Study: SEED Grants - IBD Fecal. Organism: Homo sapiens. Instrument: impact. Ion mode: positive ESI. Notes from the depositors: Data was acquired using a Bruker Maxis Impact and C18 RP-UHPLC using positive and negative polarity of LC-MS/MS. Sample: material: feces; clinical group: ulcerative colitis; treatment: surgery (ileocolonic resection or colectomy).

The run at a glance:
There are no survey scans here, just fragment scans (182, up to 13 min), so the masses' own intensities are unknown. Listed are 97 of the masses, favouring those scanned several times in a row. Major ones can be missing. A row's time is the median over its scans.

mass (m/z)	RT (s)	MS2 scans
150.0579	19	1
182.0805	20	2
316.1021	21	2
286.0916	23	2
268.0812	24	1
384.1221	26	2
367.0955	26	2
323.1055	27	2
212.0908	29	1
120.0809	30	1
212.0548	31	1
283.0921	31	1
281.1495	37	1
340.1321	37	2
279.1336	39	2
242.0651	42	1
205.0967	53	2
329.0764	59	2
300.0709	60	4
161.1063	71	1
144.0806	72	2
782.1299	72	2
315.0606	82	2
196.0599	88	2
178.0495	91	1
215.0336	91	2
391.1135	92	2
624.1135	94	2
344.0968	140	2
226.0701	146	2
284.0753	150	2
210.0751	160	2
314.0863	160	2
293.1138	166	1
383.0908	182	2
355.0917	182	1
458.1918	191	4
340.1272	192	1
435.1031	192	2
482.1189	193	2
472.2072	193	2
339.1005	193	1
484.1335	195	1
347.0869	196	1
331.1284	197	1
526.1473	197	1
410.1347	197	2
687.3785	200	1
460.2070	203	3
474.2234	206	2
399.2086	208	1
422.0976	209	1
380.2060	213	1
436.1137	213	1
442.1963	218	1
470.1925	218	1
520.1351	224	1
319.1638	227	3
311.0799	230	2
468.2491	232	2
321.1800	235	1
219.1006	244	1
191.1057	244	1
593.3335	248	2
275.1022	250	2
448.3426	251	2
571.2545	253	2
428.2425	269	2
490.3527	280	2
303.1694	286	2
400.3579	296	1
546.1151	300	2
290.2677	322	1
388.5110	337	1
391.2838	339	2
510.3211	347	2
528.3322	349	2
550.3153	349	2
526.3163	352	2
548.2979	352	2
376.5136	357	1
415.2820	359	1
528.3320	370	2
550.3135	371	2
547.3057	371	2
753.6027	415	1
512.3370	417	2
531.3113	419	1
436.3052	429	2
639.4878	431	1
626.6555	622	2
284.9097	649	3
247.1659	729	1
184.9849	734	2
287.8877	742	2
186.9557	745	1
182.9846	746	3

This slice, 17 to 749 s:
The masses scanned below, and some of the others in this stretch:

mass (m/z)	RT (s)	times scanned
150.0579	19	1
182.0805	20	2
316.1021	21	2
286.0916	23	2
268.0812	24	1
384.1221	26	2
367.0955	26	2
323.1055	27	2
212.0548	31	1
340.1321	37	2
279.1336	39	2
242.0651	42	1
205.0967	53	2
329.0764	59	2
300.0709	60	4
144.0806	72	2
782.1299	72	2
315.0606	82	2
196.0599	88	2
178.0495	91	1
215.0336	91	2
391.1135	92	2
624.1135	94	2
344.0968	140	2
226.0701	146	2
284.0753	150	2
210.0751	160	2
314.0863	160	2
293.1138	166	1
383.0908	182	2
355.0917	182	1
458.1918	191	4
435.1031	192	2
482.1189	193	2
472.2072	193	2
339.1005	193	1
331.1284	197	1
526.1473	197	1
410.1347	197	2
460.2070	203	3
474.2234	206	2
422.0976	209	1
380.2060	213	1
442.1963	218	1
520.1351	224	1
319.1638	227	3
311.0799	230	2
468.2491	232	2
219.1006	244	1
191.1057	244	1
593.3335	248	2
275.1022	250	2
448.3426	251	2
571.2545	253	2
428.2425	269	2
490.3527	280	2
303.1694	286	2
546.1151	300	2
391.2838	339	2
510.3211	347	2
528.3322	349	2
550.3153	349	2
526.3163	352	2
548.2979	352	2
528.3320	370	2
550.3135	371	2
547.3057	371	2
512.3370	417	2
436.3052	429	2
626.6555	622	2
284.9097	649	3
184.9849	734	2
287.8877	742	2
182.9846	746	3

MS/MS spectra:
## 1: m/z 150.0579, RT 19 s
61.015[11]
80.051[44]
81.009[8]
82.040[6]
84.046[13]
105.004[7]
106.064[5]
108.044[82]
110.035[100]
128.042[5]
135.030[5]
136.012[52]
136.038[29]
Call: Composition C5H12NO2S+; not identified further. A better scan would help confirm this. Some main peaks are unassigned, so the spectrum may be mixed.

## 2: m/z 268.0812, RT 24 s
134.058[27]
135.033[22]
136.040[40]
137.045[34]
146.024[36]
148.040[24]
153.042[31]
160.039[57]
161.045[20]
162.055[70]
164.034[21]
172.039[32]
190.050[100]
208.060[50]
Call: Composition C12H14NO6+; not identified further. (p = 1.00).
Peaks:
- 136.040 = C7H6NO2+
- 137.045 = C4H9O5+
- 148.040 = C8H6NO2+
- 160.039 = C9H6NO2+
- 162.055 = C9H8NO2+
- 164.034 = C8H6NO3+
- 172.039 = C10H6NO2+
- 190.050 = C10H8NO3+ loss of C2H6O3
- 208.060 = C10H10NO4+ loss of C2H4O2

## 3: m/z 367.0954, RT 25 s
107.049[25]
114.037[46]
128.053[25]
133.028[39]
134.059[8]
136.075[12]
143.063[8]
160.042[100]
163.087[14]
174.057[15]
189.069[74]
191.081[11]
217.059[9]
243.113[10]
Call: C16H19N2O6S+; most likely C16H18N2O6S as [M+H]+. No structure assigned. (p = 0.96).
Peaks:
- 107.049 = C7H7O+
- 114.037 = C5H8NS+
- 128.053 = C6H10NS+
- 133.028 = C8H5O2+
- 134.059 = C8H8NO+
- 136.075 = C8H10NO+
- 143.063 = C6H11N2S+
- 160.042 = C6H10NO2S+
- 163.087 = C9H11N2O+
- 174.057 = C7H12NO2S+
- 191.081 = C10H11N2O2+
- 217.059 = C11H9N2O3+
- 243.113 = C14H15N2O2+

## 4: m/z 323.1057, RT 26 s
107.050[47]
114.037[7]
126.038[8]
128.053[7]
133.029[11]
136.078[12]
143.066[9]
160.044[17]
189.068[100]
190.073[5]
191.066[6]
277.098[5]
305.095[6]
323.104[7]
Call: Composition C15H19N2O4S+; not identified further. (p = 0.99).
Peaks:
- 107.050 = C7H7O+
- 114.037 = C5H8NS+
- 126.038 = C6H8NS+
- 128.053 = C6H10NS+
- 133.029 = C8H5O2+
- 136.078 = C5H14NOS+
- 160.044 = C6H10NO2S+
- 189.068 = C7H13N2O2S+
- 277.098 = C14H17N2O2S+ loss of CH2O2
- 305.095 = C15H17N2O3S+ loss of H2O
- 323.104 = C15H19N2O4S+ precursor

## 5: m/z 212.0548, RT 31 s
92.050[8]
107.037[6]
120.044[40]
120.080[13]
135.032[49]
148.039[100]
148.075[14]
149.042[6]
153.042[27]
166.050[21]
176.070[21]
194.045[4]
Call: C9H10NO5+; most likely C9H9NO5 as [M+H]+. No structure assigned. (p = 1.00).
Ranked candidates for C9H9NO5 [M+H]+:
- 0.11 O=C(O)CNc1c(O)cccc1C(=O)O (in silico)
- 0.06 3-(carboxymethylamino)-2-hydroxybenzoic acid, O=C(O)CNc1cccc(C(=O)O)c1O
- 0.05 5-(carboxymethylamino)-2-hydroxybenzoic acid, O=C(O)CNc1ccc(O)c(C(=O)O)c1
- 0.78 none of these
Peaks:
- 92.050 = C6H6N+
- 120.044 = C7H6NO+ loss of C2H4O4
- 148.039 = C8H6NO2+ loss of CH2O2 + H2O
- 166.050 = C8H8NO3+ loss of CH2O2
- 194.045 = C9H8NO4+ loss of H2O

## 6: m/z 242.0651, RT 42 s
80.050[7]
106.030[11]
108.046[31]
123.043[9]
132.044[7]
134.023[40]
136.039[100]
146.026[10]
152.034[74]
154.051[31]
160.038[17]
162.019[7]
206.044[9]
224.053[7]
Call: C10H12NO6+; most likely C10H11NO6 as [M+H]+. No structure assigned. (p = 0.99). Class: Benzene and substituted derivatives.
Ranked candidates for C10H11NO6 [M+H]+:
- 0.17 O=C(O)c1cc(NC(=O)C(O)CO)ccc1O (in silico)
- 0.83 none of these
Peaks:
- 80.050 = C5H6N+
- 108.046 = C6H6NO+
- 123.043 = C7H7O2+
- 132.044 = C8H6NO+
- 134.023 = C7H4NO2+
- 136.039 = C7H6NO2+
- 152.034 = C7H6NO3+ loss of C3H6O3
- 154.051 = C7H8NO3+ loss of C3H4O3
- 160.038 = C9H6NO2+
- 206.044 = C10H8NO4+ loss of 2 H2O
- 224.053 = C10H10NO5+ loss of H2O

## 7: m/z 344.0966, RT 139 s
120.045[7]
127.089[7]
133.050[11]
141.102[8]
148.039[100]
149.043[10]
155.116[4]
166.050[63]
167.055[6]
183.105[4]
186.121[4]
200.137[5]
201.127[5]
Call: C14H18NO9+; most likely C14H17NO9 as [M+H]+. No structure assigned. (p = 0.94).
Peaks:
- 120.045 = C7H6NO+
- 133.050 = C5H9O4+
- 148.039 = C8H6NO2+
- 166.050 = C8H8NO3+

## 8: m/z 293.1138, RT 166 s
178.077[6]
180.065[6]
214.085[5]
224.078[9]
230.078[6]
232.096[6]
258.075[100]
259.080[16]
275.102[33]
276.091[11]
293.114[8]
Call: Composition C14H17N2O5+; not identified further. (p = 1.00).
Peaks:
- 180.065 = C9H10NO3+
- 214.085 = C13H12NO2+ loss of CH5NO3
- 232.096 = C13H14NO3+ loss of CH3NO2
- 258.075 = C14H12NO4+ loss of H2O + NH3
- 275.102 = C14H15N2O4+ loss of H2O
- 293.114 = C14H17N2O5+ precursor

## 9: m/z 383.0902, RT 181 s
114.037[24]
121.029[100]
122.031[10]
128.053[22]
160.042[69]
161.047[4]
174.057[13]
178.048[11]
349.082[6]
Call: C16H19N2O7S+; most likely C16H18N2O7S as [M+H]+. No structure assigned. (p = 0.97). Class: Carboxylic acids and derivatives.
Ranked candidates for C16H18N2O7S [M+H]+:
- 0.22 CC1(C)SC(C(NC(=O)C(=O)c2ccc(O)cc2)C(=O)O)NC1C(=O)O (in silico)
- 0.78 none of these
Peaks:
- 114.037 = C5H8NS+
- 121.029 = C7H5O2+
- 128.053 = C6H10NS+
- 160.042 = C6H10NO2S+
- 174.057 = C7H12NO2S+

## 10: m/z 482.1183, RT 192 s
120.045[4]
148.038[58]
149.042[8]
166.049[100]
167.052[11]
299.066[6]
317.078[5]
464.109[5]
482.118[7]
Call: Precursor ion composition C22H15F3N7O3+; no structure assigned.
Peaks:
- 464.109 = C22H13F3N7O2+ loss of H2O
- 482.118 = C22H15F3N7O3+ precursor

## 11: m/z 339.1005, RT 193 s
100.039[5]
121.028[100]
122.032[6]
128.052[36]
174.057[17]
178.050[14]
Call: C15H19N2O5S+; most likely C15H18N2O5S as [M+H]+. No structure assigned. (p = 0.94). Class: Carboxylic acids and derivatives.
Ranked candidates for C15H18N2O5S [M+H]+:
- 0.12 CC1(C)SC(CNC(=O)C(=O)c2ccc(O)cc2)NC1C(=O)O (in silico)
- 0.04 CC1(C)SC(C(C=O)NC(=O)c2ccccc2O)NC1C(=O)O (in silico)
- 0.84 none of these
Peaks:
- 100.039 = C4H6NO2+
- 121.028 = C7H5O2+
- 128.052 = C6H10NS+
- 174.057 = C7H12NO2S+
- 178.050 = C9H8NO3+

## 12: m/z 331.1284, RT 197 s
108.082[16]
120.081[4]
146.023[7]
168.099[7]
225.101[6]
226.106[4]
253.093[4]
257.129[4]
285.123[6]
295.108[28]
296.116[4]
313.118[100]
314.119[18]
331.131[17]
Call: C17H19N2O5+; most likely C17H18N2O5 as [M+H]+. No structure assigned. (p = 0.97).
Peaks:
- 108.082 = C7H10N+
- 120.081 = C8H10N+
- 225.101 = C14H13N2O+
- 226.106 = C11H16NO4+
- 257.129 = C15H17N2O2+ loss of C2H2O3
- 285.123 = C16H17N2O3+ loss of CH2O2
- 295.108 = C17H15N2O3+ loss of 2 H2O
- 313.118 = C17H17N2O4+ loss of H2O
- 331.131 = C17H19N2O5+ precursor

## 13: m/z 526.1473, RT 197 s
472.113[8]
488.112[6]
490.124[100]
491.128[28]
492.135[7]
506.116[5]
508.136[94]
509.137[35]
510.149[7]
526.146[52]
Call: Formula only (level 4): ion C24H19F3N7O4+; adduct uncertain.
Peaks:
- 472.113 = C24H13F3N7O+ loss of 3 H2O
- 490.124 = C24H15F3N7O2+ loss of 2 H2O
- 508.136 = C24H17F3N7O3+ loss of H2O
- 526.146 = C24H19F3N7O4+ precursor

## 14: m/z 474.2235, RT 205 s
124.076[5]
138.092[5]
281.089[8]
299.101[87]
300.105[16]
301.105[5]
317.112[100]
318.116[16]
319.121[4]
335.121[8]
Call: Composition C24H32N3O7+; not identified further. (p = 0.96).
Peaks:
- 124.076 = C7H10NO+
- 138.092 = C8H12NO+
- 299.101 = C16H15N2O4+
- 317.112 = C16H17N2O5+
- 335.121 = C16H19N2O6+

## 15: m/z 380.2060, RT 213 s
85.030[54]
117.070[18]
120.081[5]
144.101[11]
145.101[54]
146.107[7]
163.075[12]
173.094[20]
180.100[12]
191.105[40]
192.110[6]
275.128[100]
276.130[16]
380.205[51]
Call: C20H30NO6+; most likely C20H29NO6 as [M+H]+. No structure assigned. (p = 0.94). Class: Fatty Acyls.
Ranked candidates for C20H29NO6 [M+H]+:
- 0.12 CC(Cc1ccc(C(C)C(=O)O)cc1)C(=O)OC(CC(=O)[O-])C[N+](C)(C)C (in silico)
- 0.06 CC(Cc1ccc(C(C)C(=O)OC(CC(=O)[O-])C[N+](C)(C)C)cc1)C(=O)O (in silico)
- 0.82 none of these
Peaks:
- 85.030 = C4H5O2+
- 117.070 = C9H9+
- 120.081 = C8H10N+
- 144.101 = C7H14NO2+
- 145.101 = C11H13+
- 163.075 = C10H11O2+
- 180.100 = C10H14NO2+
- 191.105 = C12H15O2+
- 275.128 = C16H19O4+
- 380.205 = C20H30NO6+ precursor

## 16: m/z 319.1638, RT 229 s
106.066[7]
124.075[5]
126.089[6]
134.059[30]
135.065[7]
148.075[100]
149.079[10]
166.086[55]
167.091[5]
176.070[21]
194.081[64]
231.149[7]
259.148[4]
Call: C17H23N2O4+; most likely C17H22N2O4 as [M+H]+. No structure assigned. (p = 0.87).
Peaks:
- 106.066 = C7H8N+
- 124.075 = C7H10NO+
- 134.059 = C8H8NO+
- 148.075 = C9H10NO+
- 166.086 = C9H12NO2+
- 176.070 = C10H10NO2+
- 194.081 = C10H12NO3+
- 231.149 = C14H19N2O+ loss of C3H4O3

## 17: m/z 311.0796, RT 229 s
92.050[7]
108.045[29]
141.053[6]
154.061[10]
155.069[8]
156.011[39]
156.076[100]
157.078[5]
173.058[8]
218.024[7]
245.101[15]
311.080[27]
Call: Likely Sulfadimethoxine, COc1cc(NS(=O)(=O)c2ccc(N)cc2)nc(OC)n1 (C12H14N4O4S, [M+H]+). (p = 0.79).
Ranked candidates for C12H14N4O4S [M+H]+:
- 0.79 Sulfadimethoxine, COc1cc(NS(=O)(=O)c2ccc(N)cc2)nc(OC)n1
- 0.09 sulphamoprine, COc1cc(OC)nc(NS(=O)(=O)c2ccc(N)cc2)n1
- 0.05 Sulfadoxine, COc1ncnc(NS(=O)(=O)c2ccc(N)cc2)c1OC
- 0.07 none of these
Peaks:
- 92.050 = C6H6N+ (*c1ccc(N)cc1)
- 108.045 = C6H6NO+
- 154.061 = C6H8N3O2+ (*Nc1cc(OC)nc(OC)n1)
- 156.011 = C6H6NO2S+ (*S(=O)(=O)c1ccc(N)cc1)
- 156.076 = C6H10N3O2+ (*Nc1cc(OC)nc(OC)n1)
- 218.024 = C6H8N3O4S+ (*S(=O)(=O)Nc1cc(OC)nc(OC)n1)
- 245.101 = C12H13N4O2+ loss of H2O2S
- 311.080 = C12H15N4O4S+ precursor

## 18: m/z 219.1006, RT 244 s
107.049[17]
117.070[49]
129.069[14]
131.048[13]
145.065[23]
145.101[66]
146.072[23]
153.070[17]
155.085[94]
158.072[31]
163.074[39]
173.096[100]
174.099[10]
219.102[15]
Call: C13H15O3+; most likely C13H14O3 as [M+H]+. No structure assigned. (p = 0.99).
Ranked candidates for C13H14O3 [M+H]+:
- 0.13 2-(2-methyl-3-oxo-1,2-dihydroinden-5-yl)propanoic acid, CC1Cc2ccc(C(C)C(=O)O)cc2C1=O
- 0.87 none of these
Peaks:
- 107.049 = C7H7O+
- 117.070 = C9H9+
- 129.069 = C10H9+ loss of C3H6O3
- 131.048 = C9H7O+ loss of C4H8O2
- 145.065 = C10H9O+ loss of C3H6O2
- 145.101 = C11H13+ loss of C2H2O3
- 153.070 = C12H9+
- 155.085 = C12H11+ loss of CH2O2 + H2O
- 163.074 = C10H11O2+ loss of C3H4O
- 173.096 = C12H13O+ loss of CH2O2
- 219.102 = C13H15O3+ precursor

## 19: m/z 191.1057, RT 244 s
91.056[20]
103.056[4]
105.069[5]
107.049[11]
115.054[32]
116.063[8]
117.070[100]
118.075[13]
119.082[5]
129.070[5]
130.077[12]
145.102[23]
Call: Composition C12H15O2+; not identified further. (p = 1.00).
Peaks:
- 105.069 = C8H9+ loss of C4H6O2
- 107.049 = C7H7O+ loss of C5H8O
- 115.054 = C9H7+ loss of C3H8O2
- 117.070 = C9H9+ loss of C3H6O2
- 129.070 = C10H9+ loss of C2H6O2
- 145.102 = C11H13+ loss of CH2O2

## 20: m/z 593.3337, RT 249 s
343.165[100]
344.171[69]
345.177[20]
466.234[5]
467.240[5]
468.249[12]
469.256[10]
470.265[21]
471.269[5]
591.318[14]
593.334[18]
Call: C33H45N4O6+; most likely C33H44N4O6 as [M+H]+. No structure assigned. (p = 0.88).
Ranked candidates for C33H44N4O6 [M+H]+:
- 0.12 CCC1=C(C)C(=O)NC1CC1=NC(=Cc2[nH]c(CC3NC(=O)C(CC)C3C)c(C)c2CCC(=O)O)C(CCC(=O)O)=C1C (in silico)
- 0.04 CCC=C(C)C(Cc1[nH]c(C=C2N=C(CC3NC(=O)C(C)=C3CC)C(C)=C2CCC(=O)O)c(CCC(=O)O)c1C)NC=O
- 0.84 none of these
Peaks:
- 343.165 = C19H23N2O4+
- 467.240 = C28H35O6+
- 469.256 = C28H37O6+
- 593.334 = C33H45N4O6+ precursor

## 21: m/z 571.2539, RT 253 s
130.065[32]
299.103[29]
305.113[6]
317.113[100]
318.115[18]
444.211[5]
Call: C32H35N4O6+; most likely C32H34N4O6 as [M+H]+. No structure assigned. (p = 0.81).
Peaks:
- 130.065 = C9H8N+
- 299.103 = C16H15N2O4+
- 305.113 = C15H17N2O5+
- 317.113 = C16H17N2O5+
- 444.211 = C23H30N3O6+

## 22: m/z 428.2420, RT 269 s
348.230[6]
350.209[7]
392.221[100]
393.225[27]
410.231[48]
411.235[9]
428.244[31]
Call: Composition C25H34NO5+; not identified further. (p = 0.99).
Ranked candidates for C25H33NO5 [M+H]+:
- 0.18 Cytochalasin Z11, C=C1C(C)C2C(Cc3ccccc3)NC(=O)C2(O)C(C=CCC(C)C(=O)C(C)O)C1O
- 0.03 Cytochalasin Z15E, CC(=O)C(O)C(C)CC=CC1C2OC2(C)C(C)C2C(Cc3ccccc3)NC(=O)C12O
- 0.79 none of these
Peaks:
- 348.230 = C24H30NO+ loss of CH4O4
- 350.209 = C23H28NO2+ loss of C2H6O3
- 392.221 = C25H30NO3+ loss of 2 H2O
- 410.231 = C25H32NO4+ loss of H2O
- 428.244 = C25H34NO5+ precursor

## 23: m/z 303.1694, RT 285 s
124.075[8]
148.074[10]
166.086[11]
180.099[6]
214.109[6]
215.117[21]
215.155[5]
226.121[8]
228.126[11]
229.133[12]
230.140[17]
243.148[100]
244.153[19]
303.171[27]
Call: [M+H]+ of C17H22N2O3; a weak lead is CCC1=C(C)C(=O)NC1=Cc1[nH]c(C)c(CCC(=O)O)c1C or something close to it. (p = 0.52). Class: Tetrapyrroles and derivatives.
Ranked candidates for C17H22N2O3 [M+H]+:
- 0.20 CCC1=C(C)C(=O)NC1=Cc1[nH]c(C)c(CCC(=O)O)c1C
- 0.04 CCC1=C(CC)C(=Cc2[nH]cc(CCC(=O)O)c2C)NC1=O
- 0.03 CCC1=C(C)C(=O)NC1=Cc1cc(C)c(CCCC(=O)O)[nH]1
- 0.73 none of these
Peaks:
- 124.075 = C7H10NO+
- 166.086 = C9H12NO2+
- 215.117 = C13H15N2O+ loss of C4H8O2
- 215.155 = C14H19N2+ loss of C3H4O3
- 226.121 = C15H16NO+ loss of C2H7NO2
- 229.133 = C14H17N2O+ loss of C3H6O2
- 243.148 = C15H19N2O+ loss of C2H4O2
- 303.171 = C17H23N2O3+ precursor

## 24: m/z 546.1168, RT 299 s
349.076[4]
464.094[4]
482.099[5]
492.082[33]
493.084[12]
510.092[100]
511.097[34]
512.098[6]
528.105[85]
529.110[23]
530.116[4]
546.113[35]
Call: C27H20N3O10+; most likely C27H19N3O10 as [M+H]+. No structure assigned. (p = 0.88).
Ranked candidates for C27H19N3O10 [M+H]+:
- 0.17 O=C(O)c1cc(N=C2C=C(Nc3ccc(O)c(C(=O)O)c3)C(=Nc3ccc(O)c(C(=O)O)c3)C=C2O)ccc1O
- 0.83 none of these
Peaks:
- 464.094 = C24H18NO9+ loss of C3H2N2O
- 482.099 = C26H16N3O7+ loss of CH2O2 + H2O
- 492.082 = C27H14N3O7+ loss of 3 H2O
- 510.092 = C27H16N3O8+ loss of 2 H2O
- 528.105 = C27H18N3O9+ loss of H2O
- 546.113 = C27H20N3O10+ precursor

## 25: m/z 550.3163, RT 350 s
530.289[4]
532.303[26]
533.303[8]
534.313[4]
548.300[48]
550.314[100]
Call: C31H45NNaO6+; most likely C31H45NO6 as [M+Na]+. No structure assigned.

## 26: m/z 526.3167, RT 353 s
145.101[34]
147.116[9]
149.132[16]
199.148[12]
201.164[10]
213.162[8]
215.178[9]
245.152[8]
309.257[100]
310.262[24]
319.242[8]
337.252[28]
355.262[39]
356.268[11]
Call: Fragments with one fitting formula: 145.101 C11H13+. No confident formula. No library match. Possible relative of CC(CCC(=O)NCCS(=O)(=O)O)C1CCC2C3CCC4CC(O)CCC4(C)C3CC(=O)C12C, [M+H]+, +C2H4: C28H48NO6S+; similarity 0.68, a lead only.

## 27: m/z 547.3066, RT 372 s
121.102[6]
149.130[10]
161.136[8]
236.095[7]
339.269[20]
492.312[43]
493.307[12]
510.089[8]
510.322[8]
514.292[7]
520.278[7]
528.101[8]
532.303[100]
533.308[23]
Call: Fragments with one fitting formula: 121.102 C9H13+. No confident formula. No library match.

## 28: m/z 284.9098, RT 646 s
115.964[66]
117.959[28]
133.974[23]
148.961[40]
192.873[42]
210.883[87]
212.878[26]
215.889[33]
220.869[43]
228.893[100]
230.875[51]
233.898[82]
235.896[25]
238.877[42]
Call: Likely inorganic or metal-containing ion. (p = 0.80)

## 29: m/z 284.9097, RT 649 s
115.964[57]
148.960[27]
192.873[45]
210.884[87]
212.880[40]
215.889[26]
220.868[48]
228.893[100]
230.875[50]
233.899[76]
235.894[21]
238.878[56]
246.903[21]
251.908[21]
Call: Likely inorganic or metal-containing ion. (p = 0.80)

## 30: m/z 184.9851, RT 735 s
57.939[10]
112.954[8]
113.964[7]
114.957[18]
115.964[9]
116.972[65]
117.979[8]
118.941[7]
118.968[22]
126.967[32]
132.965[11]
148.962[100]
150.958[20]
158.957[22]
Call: Likely inorganic or metal-containing ion. (p = 0.80)

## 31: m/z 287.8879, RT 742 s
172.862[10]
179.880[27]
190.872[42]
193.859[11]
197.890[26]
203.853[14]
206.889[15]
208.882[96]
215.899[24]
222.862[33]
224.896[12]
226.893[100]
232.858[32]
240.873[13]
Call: Likely inorganic or metal-containing ion. (p = 0.80)

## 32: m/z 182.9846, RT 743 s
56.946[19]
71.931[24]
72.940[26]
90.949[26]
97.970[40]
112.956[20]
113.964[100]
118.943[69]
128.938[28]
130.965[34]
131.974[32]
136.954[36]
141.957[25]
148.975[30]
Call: Likely inorganic or metal-containing ion. (p = 0.80)

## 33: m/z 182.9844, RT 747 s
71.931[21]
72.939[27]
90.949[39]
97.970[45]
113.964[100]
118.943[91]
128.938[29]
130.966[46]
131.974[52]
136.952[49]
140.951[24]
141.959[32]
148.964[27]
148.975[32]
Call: Likely inorganic or metal-containing ion. (p = 0.80)

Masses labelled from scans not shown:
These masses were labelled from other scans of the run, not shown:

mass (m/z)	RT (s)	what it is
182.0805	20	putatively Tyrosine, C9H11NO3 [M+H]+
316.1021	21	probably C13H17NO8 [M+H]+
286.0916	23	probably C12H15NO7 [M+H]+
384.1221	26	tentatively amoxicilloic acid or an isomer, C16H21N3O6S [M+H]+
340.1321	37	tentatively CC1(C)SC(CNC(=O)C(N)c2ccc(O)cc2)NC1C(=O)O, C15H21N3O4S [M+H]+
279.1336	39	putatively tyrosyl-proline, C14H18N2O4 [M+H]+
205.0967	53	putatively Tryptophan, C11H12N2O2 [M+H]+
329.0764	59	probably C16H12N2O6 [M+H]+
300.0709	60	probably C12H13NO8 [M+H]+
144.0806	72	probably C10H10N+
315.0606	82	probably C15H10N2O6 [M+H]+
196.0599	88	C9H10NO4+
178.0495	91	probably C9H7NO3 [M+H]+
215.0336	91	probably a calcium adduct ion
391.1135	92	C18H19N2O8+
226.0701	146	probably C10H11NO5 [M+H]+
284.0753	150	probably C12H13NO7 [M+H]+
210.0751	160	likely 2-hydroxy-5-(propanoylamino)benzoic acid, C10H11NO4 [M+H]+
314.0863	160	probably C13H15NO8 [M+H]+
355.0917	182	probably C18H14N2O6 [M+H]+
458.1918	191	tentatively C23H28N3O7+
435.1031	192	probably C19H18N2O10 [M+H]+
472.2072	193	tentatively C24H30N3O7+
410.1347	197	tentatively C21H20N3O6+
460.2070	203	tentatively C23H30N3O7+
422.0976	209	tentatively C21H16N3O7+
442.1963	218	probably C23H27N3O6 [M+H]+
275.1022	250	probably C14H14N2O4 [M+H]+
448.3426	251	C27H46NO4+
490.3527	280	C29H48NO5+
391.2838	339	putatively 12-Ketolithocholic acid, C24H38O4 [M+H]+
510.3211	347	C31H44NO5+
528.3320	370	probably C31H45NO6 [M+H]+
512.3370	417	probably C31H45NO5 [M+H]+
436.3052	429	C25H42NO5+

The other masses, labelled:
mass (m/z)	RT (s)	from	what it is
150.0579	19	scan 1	probably C5H12NO2S+ (the spectrum may be mixed)
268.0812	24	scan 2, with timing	probably [M+H-H2O]+ of the molecule that gives 286.0916 (C12H15NO7)
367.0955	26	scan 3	probably C16H18N2O6S [M+H]+
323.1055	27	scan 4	C15H19N2O4S+
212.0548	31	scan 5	probably C9H9NO5 [M+H]+
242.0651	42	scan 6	probably C10H11NO6 [M+H]+
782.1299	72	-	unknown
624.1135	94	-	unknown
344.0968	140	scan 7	probably C14H17NO9 [M+H]+
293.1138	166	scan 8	C14H17N2O5+
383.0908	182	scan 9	probably C16H18N2O7S [M+H]+
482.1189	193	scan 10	C22H15F3N7O3+
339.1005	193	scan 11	probably C15H18N2O5S [M+H]+
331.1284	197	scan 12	probably C17H18N2O5 [M+H]+
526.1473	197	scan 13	C24H19F3N7O4+
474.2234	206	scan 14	C24H32N3O7+
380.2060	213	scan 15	probably C20H29NO6 [M+H]+
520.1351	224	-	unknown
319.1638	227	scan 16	probably C17H22N2O4 [M+H]+
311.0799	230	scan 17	likely Sulfadimethoxine, C12H14N4O4S [M+H]+, often an added standard
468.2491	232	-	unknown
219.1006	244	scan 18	probably C13H14O3 [M+H]+
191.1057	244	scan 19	C12H15O2+
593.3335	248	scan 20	probably C33H44N4O6 [M+H]+
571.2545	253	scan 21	probably C32H34N4O6 [M+H]+
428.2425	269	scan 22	C25H34NO5+
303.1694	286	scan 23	tentatively CCC1=C(C)C(=O)NC1=Cc1[nH]c(C)c(CCC(=O)O)c1C or an isomer, C17H22N2O3 [M+H]+
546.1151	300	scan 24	probably C27H19N3O10 [M+H]+
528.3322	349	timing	probably [M+H]+ of the molecule that gives 550.3153 (C31H45NO6)
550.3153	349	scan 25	probably C31H45NO6 [M+Na]+
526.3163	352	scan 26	unknown
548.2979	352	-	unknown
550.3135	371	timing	probably [M+Na]+ of the molecule that gives 528.3320 (C31H45NO6)
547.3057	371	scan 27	unknown
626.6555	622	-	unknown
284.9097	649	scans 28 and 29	probably an inorganic or metal-containing ion
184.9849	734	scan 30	probably an inorganic or metal-containing ion
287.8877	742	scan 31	probably an inorganic or metal-containing ion
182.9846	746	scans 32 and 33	probably an inorganic or metal-containing ion

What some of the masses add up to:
- At 23 s, 2 masses probably come from one molecule, C12H15NO7: 286.0916 [M+H]+ and 268.0812 [M+H-H2O]+.
- At 349 s, 2 masses probably come from one molecule, C31H45NO6: 550.3153 [M+Na]+ and 528.3322 [M+H]+.
- At 370 s, 2 masses probably come from one molecule, C31H45NO6: 528.3320 [M+H]+ and 550.3135 [M+Na]+.